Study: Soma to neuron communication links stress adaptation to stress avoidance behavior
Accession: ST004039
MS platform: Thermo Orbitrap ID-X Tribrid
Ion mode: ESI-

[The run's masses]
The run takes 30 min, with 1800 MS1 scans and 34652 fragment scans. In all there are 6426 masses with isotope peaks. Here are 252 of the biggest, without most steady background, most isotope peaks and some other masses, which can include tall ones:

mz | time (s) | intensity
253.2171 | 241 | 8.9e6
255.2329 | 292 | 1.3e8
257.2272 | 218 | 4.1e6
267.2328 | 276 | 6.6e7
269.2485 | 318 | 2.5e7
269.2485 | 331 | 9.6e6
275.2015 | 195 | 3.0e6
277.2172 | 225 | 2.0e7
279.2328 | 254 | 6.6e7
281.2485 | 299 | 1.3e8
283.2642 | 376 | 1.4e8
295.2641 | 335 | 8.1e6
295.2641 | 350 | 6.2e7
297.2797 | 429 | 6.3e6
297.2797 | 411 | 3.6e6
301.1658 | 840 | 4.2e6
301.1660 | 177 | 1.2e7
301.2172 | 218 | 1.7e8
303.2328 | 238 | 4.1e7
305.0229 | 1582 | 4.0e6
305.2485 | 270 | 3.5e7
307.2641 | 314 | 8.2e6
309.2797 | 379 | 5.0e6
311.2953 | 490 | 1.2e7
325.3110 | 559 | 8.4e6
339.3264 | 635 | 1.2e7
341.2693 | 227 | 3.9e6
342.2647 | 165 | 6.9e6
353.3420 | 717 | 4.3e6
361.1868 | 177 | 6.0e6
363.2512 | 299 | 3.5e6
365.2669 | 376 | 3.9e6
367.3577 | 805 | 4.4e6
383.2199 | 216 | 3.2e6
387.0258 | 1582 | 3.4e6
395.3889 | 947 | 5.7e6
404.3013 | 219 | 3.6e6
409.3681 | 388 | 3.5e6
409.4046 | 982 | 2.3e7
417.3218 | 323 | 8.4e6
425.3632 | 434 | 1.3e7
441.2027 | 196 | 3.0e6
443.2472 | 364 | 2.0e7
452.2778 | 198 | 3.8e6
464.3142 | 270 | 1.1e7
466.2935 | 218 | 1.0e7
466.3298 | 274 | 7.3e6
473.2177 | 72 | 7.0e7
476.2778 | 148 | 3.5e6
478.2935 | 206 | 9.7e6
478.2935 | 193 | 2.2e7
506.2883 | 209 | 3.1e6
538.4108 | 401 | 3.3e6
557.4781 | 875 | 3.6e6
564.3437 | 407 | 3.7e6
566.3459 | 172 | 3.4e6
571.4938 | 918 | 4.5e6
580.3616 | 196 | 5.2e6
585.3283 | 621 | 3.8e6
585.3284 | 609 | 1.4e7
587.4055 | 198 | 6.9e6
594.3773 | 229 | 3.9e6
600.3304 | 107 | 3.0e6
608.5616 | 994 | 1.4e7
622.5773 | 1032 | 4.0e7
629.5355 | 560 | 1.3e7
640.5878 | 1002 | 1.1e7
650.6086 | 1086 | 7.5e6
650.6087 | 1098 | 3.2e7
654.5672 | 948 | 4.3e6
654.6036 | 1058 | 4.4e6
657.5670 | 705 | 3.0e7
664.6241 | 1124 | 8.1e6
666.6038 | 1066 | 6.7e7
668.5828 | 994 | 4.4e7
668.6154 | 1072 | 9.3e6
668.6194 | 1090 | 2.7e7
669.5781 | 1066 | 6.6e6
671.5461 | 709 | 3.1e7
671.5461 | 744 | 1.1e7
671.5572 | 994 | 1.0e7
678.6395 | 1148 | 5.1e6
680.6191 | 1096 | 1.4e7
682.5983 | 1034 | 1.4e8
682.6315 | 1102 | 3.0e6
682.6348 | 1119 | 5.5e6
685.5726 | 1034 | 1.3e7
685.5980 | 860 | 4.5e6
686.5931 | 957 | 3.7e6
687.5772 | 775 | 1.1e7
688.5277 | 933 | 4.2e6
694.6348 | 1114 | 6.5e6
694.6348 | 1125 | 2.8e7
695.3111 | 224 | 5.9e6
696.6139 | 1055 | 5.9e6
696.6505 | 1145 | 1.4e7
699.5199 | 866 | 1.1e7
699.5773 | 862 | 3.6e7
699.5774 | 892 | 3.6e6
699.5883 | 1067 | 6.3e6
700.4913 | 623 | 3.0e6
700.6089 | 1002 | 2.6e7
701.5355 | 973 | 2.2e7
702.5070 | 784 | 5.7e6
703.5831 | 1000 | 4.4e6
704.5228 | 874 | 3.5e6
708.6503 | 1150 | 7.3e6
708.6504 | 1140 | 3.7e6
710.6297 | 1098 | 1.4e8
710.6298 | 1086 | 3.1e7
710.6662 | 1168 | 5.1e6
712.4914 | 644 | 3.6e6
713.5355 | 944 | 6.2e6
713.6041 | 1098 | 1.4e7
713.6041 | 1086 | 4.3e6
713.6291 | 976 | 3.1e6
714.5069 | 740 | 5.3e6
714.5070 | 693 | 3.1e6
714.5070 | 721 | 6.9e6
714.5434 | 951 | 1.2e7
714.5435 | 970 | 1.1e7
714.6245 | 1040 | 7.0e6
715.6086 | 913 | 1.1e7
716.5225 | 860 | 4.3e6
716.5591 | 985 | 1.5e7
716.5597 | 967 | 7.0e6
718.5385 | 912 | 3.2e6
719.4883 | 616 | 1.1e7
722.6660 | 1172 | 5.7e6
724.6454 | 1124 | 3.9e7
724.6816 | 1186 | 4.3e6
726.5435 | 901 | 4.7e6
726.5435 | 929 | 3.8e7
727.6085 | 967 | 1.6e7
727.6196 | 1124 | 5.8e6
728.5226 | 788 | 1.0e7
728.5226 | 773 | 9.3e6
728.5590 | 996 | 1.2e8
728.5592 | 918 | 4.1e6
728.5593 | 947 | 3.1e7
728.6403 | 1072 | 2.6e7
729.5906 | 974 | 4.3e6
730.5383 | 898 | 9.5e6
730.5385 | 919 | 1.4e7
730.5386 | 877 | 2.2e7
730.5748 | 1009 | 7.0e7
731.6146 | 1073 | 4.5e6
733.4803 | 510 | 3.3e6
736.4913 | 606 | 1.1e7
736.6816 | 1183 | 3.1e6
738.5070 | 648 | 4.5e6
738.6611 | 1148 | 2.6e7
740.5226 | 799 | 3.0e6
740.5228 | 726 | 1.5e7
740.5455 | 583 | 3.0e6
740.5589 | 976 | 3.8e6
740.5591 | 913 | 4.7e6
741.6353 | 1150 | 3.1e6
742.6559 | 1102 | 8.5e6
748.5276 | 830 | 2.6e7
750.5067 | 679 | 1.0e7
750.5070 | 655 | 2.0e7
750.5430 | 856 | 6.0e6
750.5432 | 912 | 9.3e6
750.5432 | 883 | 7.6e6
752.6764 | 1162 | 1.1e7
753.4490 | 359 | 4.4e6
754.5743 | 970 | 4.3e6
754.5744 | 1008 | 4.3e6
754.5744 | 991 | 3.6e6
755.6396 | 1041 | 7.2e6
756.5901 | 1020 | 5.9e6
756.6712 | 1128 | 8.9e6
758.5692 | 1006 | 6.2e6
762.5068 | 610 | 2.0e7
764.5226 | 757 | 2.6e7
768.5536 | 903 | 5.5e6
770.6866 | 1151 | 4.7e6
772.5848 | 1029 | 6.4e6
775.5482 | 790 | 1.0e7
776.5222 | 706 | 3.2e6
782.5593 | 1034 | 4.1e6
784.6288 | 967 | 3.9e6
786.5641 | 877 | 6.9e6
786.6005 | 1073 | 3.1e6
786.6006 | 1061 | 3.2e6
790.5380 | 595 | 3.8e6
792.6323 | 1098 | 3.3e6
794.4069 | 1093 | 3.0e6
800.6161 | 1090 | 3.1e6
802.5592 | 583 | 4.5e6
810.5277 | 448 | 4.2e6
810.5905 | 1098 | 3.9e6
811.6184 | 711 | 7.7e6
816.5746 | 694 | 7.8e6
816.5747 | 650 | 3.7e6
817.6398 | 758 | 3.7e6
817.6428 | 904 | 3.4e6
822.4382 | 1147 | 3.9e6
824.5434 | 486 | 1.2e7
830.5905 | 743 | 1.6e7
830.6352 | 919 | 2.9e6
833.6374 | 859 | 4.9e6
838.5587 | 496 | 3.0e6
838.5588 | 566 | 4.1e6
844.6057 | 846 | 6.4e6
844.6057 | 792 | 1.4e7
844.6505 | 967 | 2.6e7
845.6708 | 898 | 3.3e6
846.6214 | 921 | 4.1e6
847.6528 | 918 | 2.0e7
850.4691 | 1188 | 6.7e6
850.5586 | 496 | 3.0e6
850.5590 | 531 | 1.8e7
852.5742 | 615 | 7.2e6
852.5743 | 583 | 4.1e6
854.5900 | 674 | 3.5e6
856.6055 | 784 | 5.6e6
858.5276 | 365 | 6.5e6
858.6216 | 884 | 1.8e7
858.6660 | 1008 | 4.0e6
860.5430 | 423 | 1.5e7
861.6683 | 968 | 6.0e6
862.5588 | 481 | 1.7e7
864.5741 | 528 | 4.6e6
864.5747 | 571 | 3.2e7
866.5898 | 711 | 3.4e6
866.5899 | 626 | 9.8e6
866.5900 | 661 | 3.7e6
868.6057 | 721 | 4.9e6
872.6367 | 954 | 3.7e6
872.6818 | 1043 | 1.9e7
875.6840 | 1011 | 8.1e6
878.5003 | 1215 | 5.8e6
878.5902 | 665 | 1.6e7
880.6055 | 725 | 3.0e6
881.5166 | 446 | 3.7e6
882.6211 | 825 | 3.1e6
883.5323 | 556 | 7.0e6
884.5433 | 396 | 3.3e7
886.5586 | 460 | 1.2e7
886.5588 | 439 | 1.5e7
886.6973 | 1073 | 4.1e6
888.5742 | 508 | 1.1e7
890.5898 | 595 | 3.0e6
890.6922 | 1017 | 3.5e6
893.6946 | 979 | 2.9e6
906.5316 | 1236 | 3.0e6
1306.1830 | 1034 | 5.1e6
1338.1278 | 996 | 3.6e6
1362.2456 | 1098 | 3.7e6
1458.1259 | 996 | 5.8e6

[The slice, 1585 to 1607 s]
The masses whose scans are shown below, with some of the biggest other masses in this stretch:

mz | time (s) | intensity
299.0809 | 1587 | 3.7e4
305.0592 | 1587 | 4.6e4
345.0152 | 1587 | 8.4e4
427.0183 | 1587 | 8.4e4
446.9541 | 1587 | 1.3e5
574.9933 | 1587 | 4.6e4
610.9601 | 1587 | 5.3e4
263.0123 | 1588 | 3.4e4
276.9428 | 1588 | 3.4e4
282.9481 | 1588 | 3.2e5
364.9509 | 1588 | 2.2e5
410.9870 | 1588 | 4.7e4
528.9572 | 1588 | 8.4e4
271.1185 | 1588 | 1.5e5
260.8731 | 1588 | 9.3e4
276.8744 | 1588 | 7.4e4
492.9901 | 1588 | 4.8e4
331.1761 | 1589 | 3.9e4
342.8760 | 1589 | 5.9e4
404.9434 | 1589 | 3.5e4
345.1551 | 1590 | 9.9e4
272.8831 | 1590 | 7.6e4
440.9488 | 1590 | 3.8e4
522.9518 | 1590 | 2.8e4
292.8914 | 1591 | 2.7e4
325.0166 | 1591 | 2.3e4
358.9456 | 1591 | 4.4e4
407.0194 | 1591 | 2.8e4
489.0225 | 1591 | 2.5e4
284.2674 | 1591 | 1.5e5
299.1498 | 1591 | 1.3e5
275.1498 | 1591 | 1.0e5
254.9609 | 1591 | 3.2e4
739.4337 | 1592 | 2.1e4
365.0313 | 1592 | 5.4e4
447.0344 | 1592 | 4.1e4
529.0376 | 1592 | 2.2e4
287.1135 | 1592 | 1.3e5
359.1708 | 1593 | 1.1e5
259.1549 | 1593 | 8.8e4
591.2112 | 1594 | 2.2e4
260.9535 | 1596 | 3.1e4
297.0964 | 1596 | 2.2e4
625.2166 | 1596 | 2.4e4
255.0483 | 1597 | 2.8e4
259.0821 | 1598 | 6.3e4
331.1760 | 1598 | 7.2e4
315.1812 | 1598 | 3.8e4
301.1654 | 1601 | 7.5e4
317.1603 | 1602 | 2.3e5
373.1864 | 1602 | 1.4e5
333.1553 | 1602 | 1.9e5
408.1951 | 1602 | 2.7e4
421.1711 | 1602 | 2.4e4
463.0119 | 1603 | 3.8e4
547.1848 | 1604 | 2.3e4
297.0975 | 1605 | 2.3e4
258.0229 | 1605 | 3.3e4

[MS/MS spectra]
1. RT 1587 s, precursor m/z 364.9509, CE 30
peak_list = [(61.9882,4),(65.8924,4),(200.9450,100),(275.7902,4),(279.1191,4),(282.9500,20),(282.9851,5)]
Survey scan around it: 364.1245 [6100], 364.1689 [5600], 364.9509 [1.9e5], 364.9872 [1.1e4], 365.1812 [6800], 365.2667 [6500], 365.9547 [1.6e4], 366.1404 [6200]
Tentative formulas, best first: C8H7N4O7P2S- 0.18. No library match.

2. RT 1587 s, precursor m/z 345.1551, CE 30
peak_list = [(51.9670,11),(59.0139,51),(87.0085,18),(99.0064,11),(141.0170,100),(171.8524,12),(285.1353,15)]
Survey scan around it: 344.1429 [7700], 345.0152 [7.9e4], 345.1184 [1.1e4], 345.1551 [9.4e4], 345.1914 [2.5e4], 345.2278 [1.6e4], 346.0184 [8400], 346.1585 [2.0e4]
The ion is C16H25O8-. This scan alone may not settle the call. Some main peaks are unassigned, so the spectrum may be mixed. The spectrum may be mixed.

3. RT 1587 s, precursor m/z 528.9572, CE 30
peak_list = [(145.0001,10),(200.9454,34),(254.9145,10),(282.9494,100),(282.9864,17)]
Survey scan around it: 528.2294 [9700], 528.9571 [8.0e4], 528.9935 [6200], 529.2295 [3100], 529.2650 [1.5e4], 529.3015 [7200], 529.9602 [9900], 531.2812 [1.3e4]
Likely inorganic or metal-containing ion.

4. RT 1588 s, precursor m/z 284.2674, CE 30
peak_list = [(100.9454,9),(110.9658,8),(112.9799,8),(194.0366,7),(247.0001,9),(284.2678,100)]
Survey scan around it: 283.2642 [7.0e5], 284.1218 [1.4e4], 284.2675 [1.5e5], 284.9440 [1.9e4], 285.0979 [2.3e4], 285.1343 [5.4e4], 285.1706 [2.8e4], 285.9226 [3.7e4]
Tentative composition C18H35O2-. What was isolated is the M+1 isotope of that ion.

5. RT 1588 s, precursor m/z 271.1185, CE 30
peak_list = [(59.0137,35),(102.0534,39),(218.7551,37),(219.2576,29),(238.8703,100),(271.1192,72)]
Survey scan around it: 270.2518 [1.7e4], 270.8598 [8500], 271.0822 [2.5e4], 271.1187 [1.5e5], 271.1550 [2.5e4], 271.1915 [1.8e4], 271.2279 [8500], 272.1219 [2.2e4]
The ion is C13H19O6-. This scan alone may not settle the call.

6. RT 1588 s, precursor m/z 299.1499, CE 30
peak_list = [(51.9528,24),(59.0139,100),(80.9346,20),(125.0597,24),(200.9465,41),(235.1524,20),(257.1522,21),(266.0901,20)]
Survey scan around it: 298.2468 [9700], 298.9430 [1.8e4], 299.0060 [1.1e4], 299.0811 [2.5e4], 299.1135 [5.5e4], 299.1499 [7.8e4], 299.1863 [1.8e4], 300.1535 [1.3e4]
Tentative composition C15H23O6-. This scan alone may not settle the call. The spectrum may be mixed.

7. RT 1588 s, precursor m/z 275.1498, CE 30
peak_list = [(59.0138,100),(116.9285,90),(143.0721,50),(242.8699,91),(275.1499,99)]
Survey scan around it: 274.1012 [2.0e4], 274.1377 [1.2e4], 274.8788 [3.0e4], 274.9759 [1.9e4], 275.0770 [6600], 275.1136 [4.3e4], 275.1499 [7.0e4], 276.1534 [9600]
Tentative composition C13H23O6-. The spectrum may be mixed.

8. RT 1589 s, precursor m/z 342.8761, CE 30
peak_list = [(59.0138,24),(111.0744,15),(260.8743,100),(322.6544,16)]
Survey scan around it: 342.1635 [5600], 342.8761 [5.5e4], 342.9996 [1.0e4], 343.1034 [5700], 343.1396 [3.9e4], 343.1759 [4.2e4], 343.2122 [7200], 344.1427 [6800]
Likely inorganic or metal-containing ion. The spectrum may be mixed.

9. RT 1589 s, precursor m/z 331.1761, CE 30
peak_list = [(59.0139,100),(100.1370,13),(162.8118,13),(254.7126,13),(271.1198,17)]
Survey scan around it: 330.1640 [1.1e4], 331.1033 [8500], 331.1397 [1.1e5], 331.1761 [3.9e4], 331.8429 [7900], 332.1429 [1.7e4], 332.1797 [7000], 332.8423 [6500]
The ion is C16H27O7-. This scan alone may not settle the call. The spectrum may be mixed.
Fragment ions: 59.0139 = C2H3O2-

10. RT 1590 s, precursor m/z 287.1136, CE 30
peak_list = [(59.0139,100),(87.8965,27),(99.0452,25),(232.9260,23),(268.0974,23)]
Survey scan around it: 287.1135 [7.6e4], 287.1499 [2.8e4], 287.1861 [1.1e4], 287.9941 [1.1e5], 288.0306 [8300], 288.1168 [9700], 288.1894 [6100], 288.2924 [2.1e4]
Tentative composition C13H19O7-. This scan alone may not settle the call.
Fragment ions: 59.0139 = C2H3O2- | 99.0452 = C5H7O2-

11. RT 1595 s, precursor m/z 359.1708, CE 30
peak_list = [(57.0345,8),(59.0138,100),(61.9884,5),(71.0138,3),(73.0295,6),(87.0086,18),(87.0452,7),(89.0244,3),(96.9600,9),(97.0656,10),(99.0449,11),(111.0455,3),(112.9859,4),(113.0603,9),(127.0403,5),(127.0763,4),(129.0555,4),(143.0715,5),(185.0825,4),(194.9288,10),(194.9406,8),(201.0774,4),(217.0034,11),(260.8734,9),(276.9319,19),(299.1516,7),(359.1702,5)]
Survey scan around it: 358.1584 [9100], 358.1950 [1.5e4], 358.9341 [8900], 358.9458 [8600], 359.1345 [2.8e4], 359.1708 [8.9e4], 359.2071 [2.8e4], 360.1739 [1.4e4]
The ion is C17H27O8-.
Fragment ions: 57.0345 = C3H5O- | 59.0138 = C2H3O2- | 73.0295 = C3H5O2- | 87.0086 = C3H3O3- | 87.0452 = C4H7O2- | 97.0656 = C6H9O- | 99.0449 = C5H7O2- | 113.0603 = C6H9O2- | 127.0403 = C6H7O3- | 127.0763 = C7H11O2- | 129.0555 = C6H9O3- | 143.0715 = C7H11O3- | 201.0774 = C9H13O5- | 359.1702 = C17H27O8- (precursor)

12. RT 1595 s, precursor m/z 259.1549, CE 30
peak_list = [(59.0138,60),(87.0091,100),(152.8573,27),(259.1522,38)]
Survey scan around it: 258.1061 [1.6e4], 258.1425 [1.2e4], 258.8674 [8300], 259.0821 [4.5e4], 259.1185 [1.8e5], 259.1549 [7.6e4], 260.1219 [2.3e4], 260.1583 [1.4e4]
The ion is C13H23O5-.
Fragment ions: 59.0138 = C2H3O2- | 87.0091 = C3H3O3- | 259.1522 = C13H23O5- (precursor)

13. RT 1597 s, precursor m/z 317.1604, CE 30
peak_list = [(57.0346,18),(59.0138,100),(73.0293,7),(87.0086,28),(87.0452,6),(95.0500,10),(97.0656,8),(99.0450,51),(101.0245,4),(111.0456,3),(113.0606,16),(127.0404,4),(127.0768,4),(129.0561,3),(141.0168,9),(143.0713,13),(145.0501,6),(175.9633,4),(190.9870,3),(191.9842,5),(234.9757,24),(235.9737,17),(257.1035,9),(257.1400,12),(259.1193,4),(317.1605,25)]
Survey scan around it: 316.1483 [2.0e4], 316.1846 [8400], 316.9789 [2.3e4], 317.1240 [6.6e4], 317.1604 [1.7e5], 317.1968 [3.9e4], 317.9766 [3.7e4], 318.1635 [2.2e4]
Tentative composition C15H25O7-.
Fragment ions: 57.0346 = C3H5O- | 59.0138 = C2H3O2- | 73.0293 = C3H5O2- | 87.0086 = C3H3O3- | 87.0452 = C4H7O2- | 95.0500 = C6H7O- | 97.0656 = C6H9O- | 99.0450 = C5H7O2- | 113.0606 = C6H9O2- | 127.0404 = C6H7O3- | 143.0713 = C7H11O3- | 145.0501 = C6H9O4- | 257.1035 = C12H17O6- loss of C3H8O | 257.1400 = C13H21O5- loss of C2H4O2 | 259.1193 = C12H19O6- loss of C3H6O | 317.1605 = C15H25O7- (precursor)

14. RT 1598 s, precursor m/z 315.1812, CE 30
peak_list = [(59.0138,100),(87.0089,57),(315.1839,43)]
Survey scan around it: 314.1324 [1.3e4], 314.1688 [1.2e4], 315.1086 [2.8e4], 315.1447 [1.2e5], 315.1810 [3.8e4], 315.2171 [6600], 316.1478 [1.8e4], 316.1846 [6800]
The ion is C16H27O6-.
Fragment ions: 59.0138 = C2H3O2- | 87.0089 = C3H3O3- | 315.1839 = C16H27O6- (precursor)

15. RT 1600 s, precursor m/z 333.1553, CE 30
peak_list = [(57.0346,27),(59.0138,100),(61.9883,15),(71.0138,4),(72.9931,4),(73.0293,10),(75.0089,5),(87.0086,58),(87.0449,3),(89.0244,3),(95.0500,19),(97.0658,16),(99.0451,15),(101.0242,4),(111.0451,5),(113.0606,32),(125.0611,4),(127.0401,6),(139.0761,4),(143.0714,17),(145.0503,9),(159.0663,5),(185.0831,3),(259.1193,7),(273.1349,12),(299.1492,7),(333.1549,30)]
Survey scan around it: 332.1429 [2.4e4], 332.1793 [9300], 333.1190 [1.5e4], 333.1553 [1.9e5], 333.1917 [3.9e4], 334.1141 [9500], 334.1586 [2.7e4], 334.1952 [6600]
The ion is C15H25O8-.
Fragment ions: 57.0346 = C3H5O- | 59.0138 = C2H3O2- | 71.0138 = C3H3O2- | 72.9931 = C2HO3- | 73.0293 = C3H5O2- | 75.0089 = C2H3O3- | 87.0086 = C3H3O3- | 95.0500 = C6H7O- | 97.0658 = C6H9O- | 99.0451 = C5H7O2- | 111.0451 = C6H7O2- | 113.0606 = C6H9O2- | 125.0611 = C7H9O2- | 127.0401 = C6H7O3- | 139.0761 = C8H11O2- | 143.0714 = C7H11O3- | 145.0503 = C6H9O4- | 159.0663 = C7H11O4- | 259.1193 = C12H19O6- loss of C3H6O2 | 273.1349 = C13H21O6- loss of C2H4O2 | 333.1549 = C15H25O8- (precursor)

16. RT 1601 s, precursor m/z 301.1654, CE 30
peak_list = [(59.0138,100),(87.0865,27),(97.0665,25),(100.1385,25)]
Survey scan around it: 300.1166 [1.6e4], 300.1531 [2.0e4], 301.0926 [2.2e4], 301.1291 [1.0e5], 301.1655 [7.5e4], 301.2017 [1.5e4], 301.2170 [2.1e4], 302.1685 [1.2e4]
The ion is C15H25O6-.
Fragment ions: 59.0138 = C2H3O2- | 97.0665 = C6H9O-

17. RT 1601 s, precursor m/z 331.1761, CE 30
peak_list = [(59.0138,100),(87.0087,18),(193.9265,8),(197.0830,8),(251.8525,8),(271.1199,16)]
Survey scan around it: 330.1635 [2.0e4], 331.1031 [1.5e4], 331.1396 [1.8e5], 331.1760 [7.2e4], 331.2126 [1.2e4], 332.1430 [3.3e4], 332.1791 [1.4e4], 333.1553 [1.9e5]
The ion is C16H27O7-.
Fragment ions: 59.0138 = C2H3O2- | 87.0087 = C3H3O3-

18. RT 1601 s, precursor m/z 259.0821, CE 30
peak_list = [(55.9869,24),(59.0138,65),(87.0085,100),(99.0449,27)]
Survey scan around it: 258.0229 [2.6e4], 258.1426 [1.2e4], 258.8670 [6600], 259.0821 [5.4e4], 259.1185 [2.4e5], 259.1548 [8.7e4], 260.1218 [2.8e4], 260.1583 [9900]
The ion is C11H15O7-.
Candidates for C11H16O7 [M-H]-, with the chance of each: CC(=O)C1(O)OC(C)C(O)(C(C)=O)C1(O)C(C)=O: 18% | CC(=O)OC1C(C)OC(O)(C(C)=O)C1(O)C(C)=O: 5% | 5,5-diacetyl-2,3,4-trihydroxy-6-oxoheptanal, CC(=O)C(C(C)=O)(C(C)=O)C(O)C(O)C(O)C=O: 4% | something else: 73%
Fragment ions: 59.0138 = C2H3O2- | 87.0085 = C3H3O3- | 99.0449 = C5H7O2-

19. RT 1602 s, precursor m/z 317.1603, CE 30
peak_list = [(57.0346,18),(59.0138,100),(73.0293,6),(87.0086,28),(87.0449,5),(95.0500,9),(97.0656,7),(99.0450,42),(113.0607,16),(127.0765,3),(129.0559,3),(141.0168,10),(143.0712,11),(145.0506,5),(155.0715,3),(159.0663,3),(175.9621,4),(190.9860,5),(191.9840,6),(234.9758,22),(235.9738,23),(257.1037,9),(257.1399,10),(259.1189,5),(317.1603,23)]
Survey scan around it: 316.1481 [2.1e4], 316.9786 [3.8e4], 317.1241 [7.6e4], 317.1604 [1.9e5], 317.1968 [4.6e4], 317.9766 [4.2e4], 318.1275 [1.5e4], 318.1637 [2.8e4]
Tentative composition C15H25O7-.
Fragment ions: 57.0346 = C3H5O- | 59.0138 = C2H3O2- | 73.0293 = C3H5O2- | 87.0086 = C3H3O3- | 87.0449 = C4H7O2- | 95.0500 = C6H7O- | 97.0656 = C6H9O- | 99.0450 = C5H7O2- | 113.0607 = C6H9O2- | 143.0712 = C7H11O3- | 145.0506 = C6H9O4- | 257.1037 = C12H17O6- loss of C3H8O | 257.1399 = C13H21O5- loss of C2H4O2 | 259.1189 = C12H19O6- loss of C3H6O | 317.1603 = C15H25O7- (precursor)

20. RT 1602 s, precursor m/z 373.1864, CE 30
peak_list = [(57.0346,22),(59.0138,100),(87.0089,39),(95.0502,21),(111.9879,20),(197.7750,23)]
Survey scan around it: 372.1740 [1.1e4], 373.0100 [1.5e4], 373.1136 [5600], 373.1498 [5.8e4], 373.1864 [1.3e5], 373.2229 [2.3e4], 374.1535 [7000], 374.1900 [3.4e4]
The ion is C18H29O8-.
Fragment ions: 57.0346 = C3H5O- | 59.0138 = C2H3O2- | 87.0089 = C3H3O3- | 95.0502 = C6H7O-

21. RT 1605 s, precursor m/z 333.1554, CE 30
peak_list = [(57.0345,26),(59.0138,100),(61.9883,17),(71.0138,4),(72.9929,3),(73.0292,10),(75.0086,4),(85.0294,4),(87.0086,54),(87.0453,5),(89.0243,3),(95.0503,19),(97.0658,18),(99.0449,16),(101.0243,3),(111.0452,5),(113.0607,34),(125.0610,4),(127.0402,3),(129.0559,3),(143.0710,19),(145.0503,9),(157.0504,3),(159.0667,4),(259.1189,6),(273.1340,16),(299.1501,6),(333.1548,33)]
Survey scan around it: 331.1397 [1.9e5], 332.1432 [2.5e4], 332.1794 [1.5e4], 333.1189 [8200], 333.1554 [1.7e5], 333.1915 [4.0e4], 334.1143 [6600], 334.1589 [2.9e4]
The ion is C15H25O8-.
Fragment ions: 57.0345 = C3H5O- | 59.0138 = C2H3O2- | 71.0138 = C3H3O2- | 73.0292 = C3H5O2- | 87.0086 = C3H3O3- | 87.0453 = C4H7O2- | 95.0503 = C6H7O- | 97.0658 = C6H9O- | 99.0449 = C5H7O2- | 111.0452 = C6H7O2- | 113.0607 = C6H9O2- | 143.0710 = C7H11O3- | 145.0503 = C6H9O4- | 259.1189 = C12H19O6- loss of C3H6O2 | 273.1340 = C13H21O6- loss of C2H4O2 | 333.1548 = C15H25O8- (precursor)

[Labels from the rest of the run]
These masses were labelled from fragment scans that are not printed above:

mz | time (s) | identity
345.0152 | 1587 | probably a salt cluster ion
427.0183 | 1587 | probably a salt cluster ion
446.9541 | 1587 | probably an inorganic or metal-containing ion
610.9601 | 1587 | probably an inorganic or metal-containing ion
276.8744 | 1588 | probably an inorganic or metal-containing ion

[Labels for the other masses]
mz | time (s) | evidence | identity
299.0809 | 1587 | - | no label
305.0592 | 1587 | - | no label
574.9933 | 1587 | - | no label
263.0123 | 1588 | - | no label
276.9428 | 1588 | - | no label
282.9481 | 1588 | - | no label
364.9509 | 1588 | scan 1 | no label
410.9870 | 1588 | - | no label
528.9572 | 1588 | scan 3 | probably an inorganic or metal-containing ion
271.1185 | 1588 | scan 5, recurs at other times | probably C13H19O6- (perhaps background, or a peak's tail)
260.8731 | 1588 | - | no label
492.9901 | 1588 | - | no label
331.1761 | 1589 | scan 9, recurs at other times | probably C16H27O7- (the spectrum may be mixed) (perhaps background, or a peak's tail)
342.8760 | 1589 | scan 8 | probably an inorganic or metal-containing ion
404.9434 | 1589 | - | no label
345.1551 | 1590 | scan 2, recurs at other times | probably C16H25O8- (the spectrum may be mixed) (perhaps background, or a peak's tail)
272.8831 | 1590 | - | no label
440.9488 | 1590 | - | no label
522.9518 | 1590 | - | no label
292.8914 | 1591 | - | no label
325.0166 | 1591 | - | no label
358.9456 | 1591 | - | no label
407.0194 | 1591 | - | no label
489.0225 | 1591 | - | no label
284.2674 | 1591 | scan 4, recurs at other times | perhaps an isotope peak of C18H35O2- (perhaps background, or a peak's tail)
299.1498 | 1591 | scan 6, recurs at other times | tentatively C15H23O6- (the spectrum may be mixed) (perhaps background, or a peak's tail)
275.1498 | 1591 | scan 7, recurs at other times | tentatively C13H23O6- (the spectrum may be mixed) (perhaps background, or a peak's tail)
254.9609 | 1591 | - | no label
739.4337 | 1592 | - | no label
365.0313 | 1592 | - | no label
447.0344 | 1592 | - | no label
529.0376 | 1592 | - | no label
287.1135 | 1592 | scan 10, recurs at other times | tentatively C13H19O7- (perhaps background, or a peak's tail)
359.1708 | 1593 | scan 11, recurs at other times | C17H27O8- (perhaps background, or a peak's tail)
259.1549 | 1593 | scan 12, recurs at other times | C13H23O5- (perhaps background, or a peak's tail)
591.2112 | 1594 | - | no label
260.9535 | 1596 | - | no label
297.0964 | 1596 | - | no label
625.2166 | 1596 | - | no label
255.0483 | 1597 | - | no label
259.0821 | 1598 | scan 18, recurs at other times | C11H15O7- (perhaps background, or a peak's tail)
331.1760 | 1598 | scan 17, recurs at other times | C16H27O7- (perhaps background, or a peak's tail)
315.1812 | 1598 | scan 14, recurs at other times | C16H27O6- (perhaps background, or a peak's tail)
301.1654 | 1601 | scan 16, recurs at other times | C15H25O6- (perhaps background, or a peak's tail)
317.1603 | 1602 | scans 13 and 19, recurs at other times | tentatively C15H25O7- (perhaps background, or a peak's tail)
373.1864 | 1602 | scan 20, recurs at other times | C18H29O8- (perhaps background, or a peak's tail)
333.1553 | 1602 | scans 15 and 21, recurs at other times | C15H25O8- (perhaps background, or a peak's tail)
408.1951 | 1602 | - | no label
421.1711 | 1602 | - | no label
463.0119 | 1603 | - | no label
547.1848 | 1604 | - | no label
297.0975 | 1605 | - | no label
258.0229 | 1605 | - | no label